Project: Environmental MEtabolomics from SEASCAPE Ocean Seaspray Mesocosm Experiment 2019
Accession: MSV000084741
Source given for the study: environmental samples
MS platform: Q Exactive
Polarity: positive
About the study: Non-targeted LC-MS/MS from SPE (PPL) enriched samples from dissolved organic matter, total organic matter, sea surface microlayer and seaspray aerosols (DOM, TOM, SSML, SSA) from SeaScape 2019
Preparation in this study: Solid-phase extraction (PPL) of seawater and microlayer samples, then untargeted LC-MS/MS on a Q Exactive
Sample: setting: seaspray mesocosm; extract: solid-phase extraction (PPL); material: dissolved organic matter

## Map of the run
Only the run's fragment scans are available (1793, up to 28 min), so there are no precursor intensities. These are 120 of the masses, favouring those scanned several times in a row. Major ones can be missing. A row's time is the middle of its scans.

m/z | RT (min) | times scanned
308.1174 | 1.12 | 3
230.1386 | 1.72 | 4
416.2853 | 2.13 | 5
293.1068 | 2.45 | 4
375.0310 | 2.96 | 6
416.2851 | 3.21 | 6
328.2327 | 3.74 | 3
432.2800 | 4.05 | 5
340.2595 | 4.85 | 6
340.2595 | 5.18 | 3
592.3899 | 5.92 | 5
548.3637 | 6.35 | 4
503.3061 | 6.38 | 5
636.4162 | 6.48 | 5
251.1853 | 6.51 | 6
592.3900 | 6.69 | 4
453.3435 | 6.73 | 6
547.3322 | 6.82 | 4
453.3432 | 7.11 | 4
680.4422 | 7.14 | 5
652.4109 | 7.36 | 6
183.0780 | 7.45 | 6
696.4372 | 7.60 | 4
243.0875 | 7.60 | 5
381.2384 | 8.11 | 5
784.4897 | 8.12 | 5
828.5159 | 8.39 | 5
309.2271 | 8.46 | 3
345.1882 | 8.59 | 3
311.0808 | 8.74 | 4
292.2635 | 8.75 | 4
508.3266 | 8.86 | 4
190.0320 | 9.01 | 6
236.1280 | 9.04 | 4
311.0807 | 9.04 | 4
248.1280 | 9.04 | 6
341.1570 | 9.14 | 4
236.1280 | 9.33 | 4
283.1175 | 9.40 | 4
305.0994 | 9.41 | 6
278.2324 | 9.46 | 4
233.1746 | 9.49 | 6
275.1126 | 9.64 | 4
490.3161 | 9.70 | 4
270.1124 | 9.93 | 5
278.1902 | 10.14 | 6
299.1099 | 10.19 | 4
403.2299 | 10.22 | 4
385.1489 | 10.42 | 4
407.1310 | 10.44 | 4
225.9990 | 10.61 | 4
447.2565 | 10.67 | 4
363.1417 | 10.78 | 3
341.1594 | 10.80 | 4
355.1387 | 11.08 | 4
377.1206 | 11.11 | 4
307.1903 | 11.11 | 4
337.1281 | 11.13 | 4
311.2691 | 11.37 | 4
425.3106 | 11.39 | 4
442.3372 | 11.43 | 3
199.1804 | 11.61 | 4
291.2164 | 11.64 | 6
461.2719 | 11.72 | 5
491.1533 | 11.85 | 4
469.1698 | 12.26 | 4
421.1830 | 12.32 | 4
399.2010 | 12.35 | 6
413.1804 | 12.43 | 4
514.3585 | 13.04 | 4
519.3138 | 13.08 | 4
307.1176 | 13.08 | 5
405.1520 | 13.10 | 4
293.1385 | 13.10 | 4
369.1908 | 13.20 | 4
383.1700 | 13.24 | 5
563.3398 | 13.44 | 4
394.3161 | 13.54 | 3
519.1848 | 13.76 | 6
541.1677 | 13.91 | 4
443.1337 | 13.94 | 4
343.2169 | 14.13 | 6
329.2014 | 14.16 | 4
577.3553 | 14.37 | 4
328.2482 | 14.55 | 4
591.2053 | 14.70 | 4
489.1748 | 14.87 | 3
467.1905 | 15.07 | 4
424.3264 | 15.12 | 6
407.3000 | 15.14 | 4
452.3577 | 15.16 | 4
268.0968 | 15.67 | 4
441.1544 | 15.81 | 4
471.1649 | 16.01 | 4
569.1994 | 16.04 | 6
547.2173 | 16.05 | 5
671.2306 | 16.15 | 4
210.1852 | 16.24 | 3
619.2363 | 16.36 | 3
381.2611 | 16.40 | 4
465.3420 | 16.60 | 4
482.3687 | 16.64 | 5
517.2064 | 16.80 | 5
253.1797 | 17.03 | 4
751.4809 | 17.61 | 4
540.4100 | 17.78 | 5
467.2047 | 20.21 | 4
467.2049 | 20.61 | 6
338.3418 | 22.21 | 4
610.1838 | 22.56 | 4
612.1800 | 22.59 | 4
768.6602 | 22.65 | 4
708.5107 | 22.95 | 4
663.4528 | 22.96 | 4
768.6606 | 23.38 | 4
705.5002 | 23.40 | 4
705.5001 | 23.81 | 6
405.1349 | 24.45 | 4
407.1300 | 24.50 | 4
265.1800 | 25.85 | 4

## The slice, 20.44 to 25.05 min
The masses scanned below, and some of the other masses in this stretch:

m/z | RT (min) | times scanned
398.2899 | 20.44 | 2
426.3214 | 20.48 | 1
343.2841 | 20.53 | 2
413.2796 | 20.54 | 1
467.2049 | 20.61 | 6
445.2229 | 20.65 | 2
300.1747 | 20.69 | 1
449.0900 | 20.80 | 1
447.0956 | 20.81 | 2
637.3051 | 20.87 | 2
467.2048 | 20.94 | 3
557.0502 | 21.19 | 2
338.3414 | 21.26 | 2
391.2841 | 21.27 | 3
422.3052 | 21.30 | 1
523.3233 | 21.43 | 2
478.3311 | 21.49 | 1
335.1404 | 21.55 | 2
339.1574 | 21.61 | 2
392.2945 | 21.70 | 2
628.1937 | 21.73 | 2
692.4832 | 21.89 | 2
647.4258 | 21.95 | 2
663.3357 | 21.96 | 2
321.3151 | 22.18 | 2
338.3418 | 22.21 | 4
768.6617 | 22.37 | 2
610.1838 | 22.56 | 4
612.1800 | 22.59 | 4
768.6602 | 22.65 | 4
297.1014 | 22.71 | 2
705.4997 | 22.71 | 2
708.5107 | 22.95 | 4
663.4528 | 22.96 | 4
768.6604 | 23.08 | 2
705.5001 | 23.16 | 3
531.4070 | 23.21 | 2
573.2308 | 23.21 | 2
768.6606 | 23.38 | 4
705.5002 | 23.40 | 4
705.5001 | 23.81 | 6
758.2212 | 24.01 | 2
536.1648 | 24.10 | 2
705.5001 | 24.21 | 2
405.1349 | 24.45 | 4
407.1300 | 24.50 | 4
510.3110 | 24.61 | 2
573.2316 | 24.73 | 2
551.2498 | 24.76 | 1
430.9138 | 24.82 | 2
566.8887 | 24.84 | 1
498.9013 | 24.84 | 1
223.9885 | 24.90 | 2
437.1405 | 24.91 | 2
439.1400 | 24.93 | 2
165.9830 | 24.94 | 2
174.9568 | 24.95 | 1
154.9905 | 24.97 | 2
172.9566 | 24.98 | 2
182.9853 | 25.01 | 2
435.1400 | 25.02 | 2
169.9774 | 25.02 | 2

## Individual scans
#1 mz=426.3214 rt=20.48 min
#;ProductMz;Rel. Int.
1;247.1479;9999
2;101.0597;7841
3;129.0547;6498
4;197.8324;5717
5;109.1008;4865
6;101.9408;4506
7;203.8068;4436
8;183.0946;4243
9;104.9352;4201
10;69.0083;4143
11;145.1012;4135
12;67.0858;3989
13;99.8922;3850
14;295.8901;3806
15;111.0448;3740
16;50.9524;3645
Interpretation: Ion formula probably C24H44NO5+. Much of the strong signal is not assigned to this ion.

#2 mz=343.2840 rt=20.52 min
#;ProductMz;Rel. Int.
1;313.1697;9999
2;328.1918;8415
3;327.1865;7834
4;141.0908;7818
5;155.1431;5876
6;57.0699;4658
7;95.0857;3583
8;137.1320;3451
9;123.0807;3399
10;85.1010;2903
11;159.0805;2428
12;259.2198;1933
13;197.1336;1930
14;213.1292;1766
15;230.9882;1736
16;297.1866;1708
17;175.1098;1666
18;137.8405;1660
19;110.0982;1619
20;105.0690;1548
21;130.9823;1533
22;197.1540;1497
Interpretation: Composition C20H39O4+; not identified further. A better scan would help confirm this.

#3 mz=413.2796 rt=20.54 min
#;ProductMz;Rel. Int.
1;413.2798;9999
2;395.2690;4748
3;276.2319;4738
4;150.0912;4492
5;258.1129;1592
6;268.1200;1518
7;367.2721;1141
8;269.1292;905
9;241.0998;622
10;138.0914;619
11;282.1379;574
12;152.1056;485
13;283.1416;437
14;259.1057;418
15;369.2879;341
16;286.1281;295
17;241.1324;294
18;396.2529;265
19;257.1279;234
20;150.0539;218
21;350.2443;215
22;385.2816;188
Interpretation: Likely formula C25H36N2O3 ([M+H]+, ion C25H37N2O3+).
Annotated peaks:
413.2798: precursor
396.2529: C25H34NO3+ (loss of NH3)
395.2690: C25H35N2O2+ (loss of H2O)
276.2319: C18H30NO+
268.1200: C16H16N2O2+•
258.1129: C15H16NO3+
257.1279: C15H17N2O2+
241.1324: C15H17N2O+
150.0912: C9H12NO+
150.0539: C8H8NO2+
138.0914: C8H12NO+

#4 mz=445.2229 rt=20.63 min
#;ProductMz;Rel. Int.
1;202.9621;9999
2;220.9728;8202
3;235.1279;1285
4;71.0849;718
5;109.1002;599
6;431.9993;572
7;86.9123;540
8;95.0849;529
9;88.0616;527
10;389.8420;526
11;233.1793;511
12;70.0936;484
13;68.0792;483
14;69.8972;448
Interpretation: Fragments with one fitting formula: 95.0849 C7H11+, 71.0849 C5H11+.

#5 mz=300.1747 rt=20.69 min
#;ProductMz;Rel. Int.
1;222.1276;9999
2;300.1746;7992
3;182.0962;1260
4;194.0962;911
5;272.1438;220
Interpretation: Likely formula C22H21N ([M+H]+, ion C22H22N+).
Annotated peaks:
300.1746: precursor
222.1276: C16H16N+ (loss of C6H6)
194.0962: C14H12N+
182.0962: C13H12N+

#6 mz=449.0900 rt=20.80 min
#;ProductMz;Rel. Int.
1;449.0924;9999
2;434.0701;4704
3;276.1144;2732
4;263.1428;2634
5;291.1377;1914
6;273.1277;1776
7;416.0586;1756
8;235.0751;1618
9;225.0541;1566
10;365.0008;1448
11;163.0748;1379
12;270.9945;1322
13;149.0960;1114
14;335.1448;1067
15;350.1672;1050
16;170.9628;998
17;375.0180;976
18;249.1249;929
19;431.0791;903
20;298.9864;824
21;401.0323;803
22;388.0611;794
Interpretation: Neutral losses: H2O to 431.0791. Fragments with one fitting formula: 149.0960 C10H13O+.

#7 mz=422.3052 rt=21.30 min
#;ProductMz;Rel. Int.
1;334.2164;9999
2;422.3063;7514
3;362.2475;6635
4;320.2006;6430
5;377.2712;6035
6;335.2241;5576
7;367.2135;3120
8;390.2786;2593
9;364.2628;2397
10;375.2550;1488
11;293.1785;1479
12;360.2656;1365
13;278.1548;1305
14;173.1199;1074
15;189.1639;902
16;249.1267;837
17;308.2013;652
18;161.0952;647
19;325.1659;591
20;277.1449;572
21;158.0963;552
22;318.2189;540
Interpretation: Ion formula probably C28H40NO2+.
Annotated peaks:
422.3063: precursor
390.2786: C27H36NO+ (loss of CH4O)
377.2712: C26H35NO+•
375.2550: C26H33NO+•
364.2628: C25H34NO+ (loss of C3H6O)
362.2475: C25H32NO+ (loss of C3H8O)
335.2241: C23H29NO+•
334.2164: C23H28NO+ (loss of C5H12O)
320.2006: C22H26NO+
308.2013: C21H26NO+
249.1267: C18H17O+
189.1639: C14H21+
173.1199: C12H15N+•
161.0952: C11H13O+
158.0963: C11H12N+

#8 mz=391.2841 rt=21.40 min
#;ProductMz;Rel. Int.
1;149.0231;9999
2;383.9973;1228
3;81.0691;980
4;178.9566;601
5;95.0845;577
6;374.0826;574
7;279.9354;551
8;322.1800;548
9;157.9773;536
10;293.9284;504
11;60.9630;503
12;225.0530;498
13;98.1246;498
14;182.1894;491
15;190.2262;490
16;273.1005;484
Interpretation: Likely formula C24H38O4 ([M+H]+, ion C24H39O4+). Likely class: Benzene and substituted derivatives.
Candidates for C24H38O4 [M+H]+, with the chance of each:
Dioctyl Phthalate, CCCCCCCCOC(=O)c1ccccc1C(=O)OCCCCCCCC, p=6%
Diisooctyl phthalate, CC(C)CCCCCOC(=O)c1ccccc1C(=O)OCCCCCC(C)C, p=5%
Di-n-2-propylpentylphthalate, CCCC(CCC)COC(=O)c1ccccc1C(=O)OCC(CCC)CCC, p=5%
none of these, p=84%
Annotated peaks:
149.0231: C8H5O3+
95.0845: C7H11+
81.0691: C6H9+

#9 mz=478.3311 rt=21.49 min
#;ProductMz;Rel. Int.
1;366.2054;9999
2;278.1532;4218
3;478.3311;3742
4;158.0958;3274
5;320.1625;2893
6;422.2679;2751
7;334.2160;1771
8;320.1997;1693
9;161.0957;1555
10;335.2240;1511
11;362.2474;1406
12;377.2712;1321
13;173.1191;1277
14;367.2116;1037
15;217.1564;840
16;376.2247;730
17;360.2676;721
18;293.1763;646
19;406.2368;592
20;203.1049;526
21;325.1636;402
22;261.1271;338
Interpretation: Ion formula probably C31H44NO3+.
Annotated peaks:
478.3311: precursor
422.2679: C27H36NO3+ (loss of C4H8)
406.2368: C26H32NO3+ (loss of C5H12)
377.2712: C26H35NO+•
366.2054: C23H28NO3+
362.2474: C25H32NO+
360.2676: C26H34N+
335.2240: C23H29NO+•
334.2160: C23H28NO+
320.1997: C22H26NO+
278.1532: C19H20NO+
173.1191: C12H15N+•
161.0957: C11H13O+
158.0958: C11H12N+

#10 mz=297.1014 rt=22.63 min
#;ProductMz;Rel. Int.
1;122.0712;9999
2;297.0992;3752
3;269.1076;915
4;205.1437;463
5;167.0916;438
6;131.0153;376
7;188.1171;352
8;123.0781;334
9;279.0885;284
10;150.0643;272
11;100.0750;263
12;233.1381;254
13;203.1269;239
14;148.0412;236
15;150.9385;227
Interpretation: Ion formula probably C12H17N4O3S+.
Annotated peaks:
297.0992: precursor
205.1437: C11H17N4+ (loss of CO3S)
167.0916: C7H11N4O+
122.0712: C6H8N3+

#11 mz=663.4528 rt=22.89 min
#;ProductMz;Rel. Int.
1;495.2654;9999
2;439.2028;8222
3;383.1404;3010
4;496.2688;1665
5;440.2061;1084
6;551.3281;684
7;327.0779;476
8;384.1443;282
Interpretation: Likely Tris(2,4-di-tert-butylphenyl)phosphate, CC(C)(C)c1ccc(OP(=O)(Oc2ccc(C(C)(C)C)cc2C(C)(C)C)Oc2ccc(C(C)(C)C)cc2C(C)(C)C)c(C(C)(C)C)c1 (C42H63O4P, [M+H]+). Likely class: Organic phosphoric acids and derivatives.
Candidates for C42H63O4P [M+H]+, with the chance of each:
Tris(2,4-di-tert-butylphenyl)phosphate, CC(C)(C)c1ccc(OP(=O)(Oc2ccc(C(C)(C)C)cc2C(C)(C)C)Oc2ccc(C(C)(C)C)cc2C(C)(C)C)c(C(C)(C)C)c1, p=81%
none of these, p=19%
Annotated peaks:
551.3281: C34H48O4P+
495.2654: C30H40O4P+
439.2028: C26H32O4P+
383.1404: C22H24O4P+
327.0779: C18H16O4P+

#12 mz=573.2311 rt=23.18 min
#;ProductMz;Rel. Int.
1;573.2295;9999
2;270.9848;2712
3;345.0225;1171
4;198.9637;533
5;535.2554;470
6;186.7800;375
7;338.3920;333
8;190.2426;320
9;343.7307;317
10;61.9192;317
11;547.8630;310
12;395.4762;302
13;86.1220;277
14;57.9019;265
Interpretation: Ion formula probably C28H38NaO11+. A better scan would help confirm this.
Annotated peaks:
573.2295: precursor
345.0225: C14H10NaO9+

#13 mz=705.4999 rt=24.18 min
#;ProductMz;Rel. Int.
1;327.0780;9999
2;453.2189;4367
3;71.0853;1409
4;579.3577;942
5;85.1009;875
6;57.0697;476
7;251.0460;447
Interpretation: Ion formula probably C45H70O4P+. Likely class: Organic phosphoric acids and derivatives.
Candidates for C45H69O4P [M+H]+, with the chance of each:
tris(2-nonylphenyl) phosphate, CCCCCCCCCc1ccccc1OP(=O)(Oc1ccccc1CCCCCCCCC)Oc1ccccc1CCCCCCCCC, p=9%
tris[2-(7-methyloctyl)phenyl] phosphate, CC(C)CCCCCCc1ccccc1OP(=O)(Oc1ccccc1CCCCCCC(C)C)Oc1ccccc1CCCCCCC(C)C, p=7%
tris(4-nonylphenyl) phosphate, CCCCCCCCCc1ccc(OP(=O)(Oc2ccc(CCCCCCCCC)cc2)Oc2ccc(CCCCCCCCC)cc2)cc1, p=7%
CCCCCCC(C)(C)c1ccc(OP(=O)(Oc2ccc(C(C)(C)CCCCCC)cc2)Oc2ccc(C(C)(C)CCCCCC)cc2)cc1 (in silico), p=4%
none of these, p=73%
Annotated peaks:
579.3577: C36H52O4P+
453.2189: C27H34O4P+
327.0780: C18H16O4P+
251.0460: C12H12O4P+
85.1009: C6H13+
71.0853: C5H11+
57.0697: C4H9+

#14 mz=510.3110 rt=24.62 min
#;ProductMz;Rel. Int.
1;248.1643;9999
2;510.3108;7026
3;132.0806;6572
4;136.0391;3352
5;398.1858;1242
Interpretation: Likely Cyasorb, CCCCCCCCOc1ccc(-c2nc(-c3ccc(C)cc3C)nc(-c3ccc(C)cc3C)n2)c(O)c1 (C33H39N3O2, [M+H]+). Likely class: Phenol ethers.
Candidates for C33H39N3O2 [M+H]+, with the chance of each:
Cyasorb, CCCCCCCCOc1ccc(-c2nc(-c3ccc(C)cc3C)nc(-c3ccc(C)cc3C)n2)c(O)c1, p=82%
CCCCC(CC)COc1ccc(-c2nc(-c3ccc(C)cc3C)nc(-c3ccc(C)cc3C)n2)c(O)c1, p=3%
none of these, p=15%
Annotated peaks:
510.3108: precursor
398.1858: C25H24N3O2+
248.1643: C15H22NO2+
136.0391: C7H6NO2+
132.0806: C9H10N+

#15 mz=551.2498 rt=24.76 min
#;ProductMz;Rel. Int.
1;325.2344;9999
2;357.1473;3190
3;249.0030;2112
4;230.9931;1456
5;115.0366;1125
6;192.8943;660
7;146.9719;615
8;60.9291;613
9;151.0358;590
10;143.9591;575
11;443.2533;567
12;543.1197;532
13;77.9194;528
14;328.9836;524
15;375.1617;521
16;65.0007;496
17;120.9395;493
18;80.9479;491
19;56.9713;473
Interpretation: Likely the lipid SQMG 14:0 (C23H44O11S, [M+Na]+).
Annotated peaks:
375.1617: C15H28NaO9+
325.2344: C17H34NaO4+
151.0358: C6H8NaO3+
146.9719: C2H4NaO4S+
115.0366: C3H8NaO3+
65.0007: C2H2NaO+

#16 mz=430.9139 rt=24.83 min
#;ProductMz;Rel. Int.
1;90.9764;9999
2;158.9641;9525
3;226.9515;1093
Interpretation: Likely salt cluster ion.

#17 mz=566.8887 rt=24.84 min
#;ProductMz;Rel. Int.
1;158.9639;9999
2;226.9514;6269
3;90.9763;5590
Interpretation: Likely salt cluster ion.

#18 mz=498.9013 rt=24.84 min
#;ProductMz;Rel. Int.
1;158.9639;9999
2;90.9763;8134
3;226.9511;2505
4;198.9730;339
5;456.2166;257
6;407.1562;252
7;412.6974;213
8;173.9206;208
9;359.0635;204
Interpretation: Likely salt cluster ion.

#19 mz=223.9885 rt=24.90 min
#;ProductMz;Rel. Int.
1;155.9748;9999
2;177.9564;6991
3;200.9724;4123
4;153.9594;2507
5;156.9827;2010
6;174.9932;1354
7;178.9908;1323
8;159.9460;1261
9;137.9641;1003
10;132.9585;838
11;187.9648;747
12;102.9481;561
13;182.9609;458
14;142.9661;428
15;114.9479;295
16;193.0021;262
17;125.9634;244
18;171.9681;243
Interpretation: Likely inorganic or metal-containing ion.

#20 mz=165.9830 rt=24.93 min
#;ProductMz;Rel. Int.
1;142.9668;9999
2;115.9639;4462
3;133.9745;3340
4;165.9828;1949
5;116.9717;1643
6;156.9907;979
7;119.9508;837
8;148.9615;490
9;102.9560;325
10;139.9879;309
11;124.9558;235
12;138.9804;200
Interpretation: Likely inorganic or metal-containing ion.

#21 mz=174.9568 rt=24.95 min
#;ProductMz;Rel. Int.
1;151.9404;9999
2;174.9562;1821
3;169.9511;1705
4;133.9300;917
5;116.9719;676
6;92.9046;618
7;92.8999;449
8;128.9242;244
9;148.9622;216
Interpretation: Likely inorganic or metal-containing ion.

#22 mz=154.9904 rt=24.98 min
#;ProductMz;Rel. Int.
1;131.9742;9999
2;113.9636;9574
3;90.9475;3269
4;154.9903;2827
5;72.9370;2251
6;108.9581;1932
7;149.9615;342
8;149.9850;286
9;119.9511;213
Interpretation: Likely inorganic or metal-containing ion.

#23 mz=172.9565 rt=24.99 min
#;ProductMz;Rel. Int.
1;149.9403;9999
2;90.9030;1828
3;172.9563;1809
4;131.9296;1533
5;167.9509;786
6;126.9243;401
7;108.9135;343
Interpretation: Likely inorganic or metal-containing ion.

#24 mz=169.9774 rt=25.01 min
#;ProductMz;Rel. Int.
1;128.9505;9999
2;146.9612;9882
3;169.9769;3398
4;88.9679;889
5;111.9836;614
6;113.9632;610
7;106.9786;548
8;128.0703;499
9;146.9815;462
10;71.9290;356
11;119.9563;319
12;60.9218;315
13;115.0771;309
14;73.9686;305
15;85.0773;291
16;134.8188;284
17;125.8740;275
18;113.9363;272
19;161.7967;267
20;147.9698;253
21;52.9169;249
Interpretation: Likely inorganic or metal-containing ion.

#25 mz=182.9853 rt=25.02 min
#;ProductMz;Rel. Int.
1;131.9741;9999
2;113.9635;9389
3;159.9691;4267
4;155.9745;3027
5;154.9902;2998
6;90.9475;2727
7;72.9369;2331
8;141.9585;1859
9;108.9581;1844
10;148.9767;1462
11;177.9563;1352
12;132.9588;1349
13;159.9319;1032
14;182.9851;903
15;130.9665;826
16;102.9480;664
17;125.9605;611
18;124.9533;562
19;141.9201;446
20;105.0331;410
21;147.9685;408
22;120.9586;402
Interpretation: Likely inorganic or metal-containing ion.

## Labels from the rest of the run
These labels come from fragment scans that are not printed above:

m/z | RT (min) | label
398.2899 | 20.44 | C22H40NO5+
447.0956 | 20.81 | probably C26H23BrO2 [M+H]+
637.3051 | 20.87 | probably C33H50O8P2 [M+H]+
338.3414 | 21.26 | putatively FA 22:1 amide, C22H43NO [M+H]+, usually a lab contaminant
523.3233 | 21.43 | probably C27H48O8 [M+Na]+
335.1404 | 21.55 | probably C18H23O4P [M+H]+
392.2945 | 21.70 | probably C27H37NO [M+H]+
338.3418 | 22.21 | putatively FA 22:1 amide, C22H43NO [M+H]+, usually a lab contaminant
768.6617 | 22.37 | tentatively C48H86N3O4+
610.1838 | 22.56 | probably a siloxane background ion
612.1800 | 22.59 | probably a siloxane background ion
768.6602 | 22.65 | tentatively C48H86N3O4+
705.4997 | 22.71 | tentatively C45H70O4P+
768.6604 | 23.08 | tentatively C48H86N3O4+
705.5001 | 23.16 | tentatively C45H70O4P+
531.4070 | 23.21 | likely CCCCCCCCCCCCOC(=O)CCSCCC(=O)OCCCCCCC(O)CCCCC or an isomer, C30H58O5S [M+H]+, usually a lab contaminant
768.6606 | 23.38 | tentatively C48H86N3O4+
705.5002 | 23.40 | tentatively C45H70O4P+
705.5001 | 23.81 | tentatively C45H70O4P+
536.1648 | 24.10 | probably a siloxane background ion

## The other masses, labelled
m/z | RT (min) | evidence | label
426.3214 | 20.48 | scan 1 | tentatively C24H44NO5+ (the spectrum may be mixed)
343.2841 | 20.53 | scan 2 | probably C20H39O4+
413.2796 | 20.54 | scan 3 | probably C25H36N2O3 [M+H]+
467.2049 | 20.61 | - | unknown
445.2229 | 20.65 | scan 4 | unknown
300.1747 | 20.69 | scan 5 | probably C22H21N [M+H]+
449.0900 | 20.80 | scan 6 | unknown
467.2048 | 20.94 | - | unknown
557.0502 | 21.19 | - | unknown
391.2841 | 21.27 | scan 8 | probably C24H38O4 [M+H]+
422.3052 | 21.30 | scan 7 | tentatively C28H40NO2+
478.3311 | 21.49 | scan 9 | tentatively C31H44NO3+
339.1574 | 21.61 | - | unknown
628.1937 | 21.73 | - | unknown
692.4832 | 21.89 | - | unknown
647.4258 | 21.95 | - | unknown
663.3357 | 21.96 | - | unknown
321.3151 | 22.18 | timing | probably [M+H-NH3]+ of the molecule that gives 338.3418 (putatively FA 22:1 amide), usually a lab contaminant
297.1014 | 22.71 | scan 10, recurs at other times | tentatively C12H17N4O3S+ (perhaps background, or a peak's tail)
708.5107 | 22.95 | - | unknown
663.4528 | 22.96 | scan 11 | likely Tris(2,4-di-tert-butylphenyl)phosphate, C42H63O4P [M+H]+, usually a lab contaminant
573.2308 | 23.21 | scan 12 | tentatively C28H38NaO11+
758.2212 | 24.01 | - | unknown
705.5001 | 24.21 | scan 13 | tentatively C45H70O4P+
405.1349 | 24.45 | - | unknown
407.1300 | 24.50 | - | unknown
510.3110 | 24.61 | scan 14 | likely Cyasorb, C33H39N3O2 [M+H]+, usually a lab contaminant
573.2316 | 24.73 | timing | probably [M+2Na-H]+ of the molecule that gives 551.2498 (likely SQMG 14:0)
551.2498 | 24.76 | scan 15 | likely SQMG 14:0, C23H44O11S [M+Na]+
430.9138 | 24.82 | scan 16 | probably a salt cluster ion
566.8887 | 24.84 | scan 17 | probably a salt cluster ion
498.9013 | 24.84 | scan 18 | probably a salt cluster ion
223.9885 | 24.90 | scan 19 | probably an inorganic or metal-containing ion
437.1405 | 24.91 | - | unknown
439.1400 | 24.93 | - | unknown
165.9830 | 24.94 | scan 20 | probably an inorganic or metal-containing ion
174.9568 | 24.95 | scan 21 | probably an inorganic or metal-containing ion
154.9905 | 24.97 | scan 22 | probably an inorganic or metal-containing ion
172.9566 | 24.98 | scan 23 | probably an inorganic or metal-containing ion
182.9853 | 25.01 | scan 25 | probably an inorganic or metal-containing ion
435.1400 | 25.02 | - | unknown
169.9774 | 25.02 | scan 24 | probably an inorganic or metal-containing ion

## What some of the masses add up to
- At 22.21 min, 2 masses probably come from one molecule, putatively FA 22:1 amide (C22H43NO), usually a lab contaminant: 338.3418 [M+H]+ and 321.3151 [M+H-NH3]+.
- At 24.76 min, 2 masses probably come from one molecule, likely SQMG 14:0 (C23H44O11S): 551.2498 [M+Na]+ and 573.2316 [M+2Na-H]+.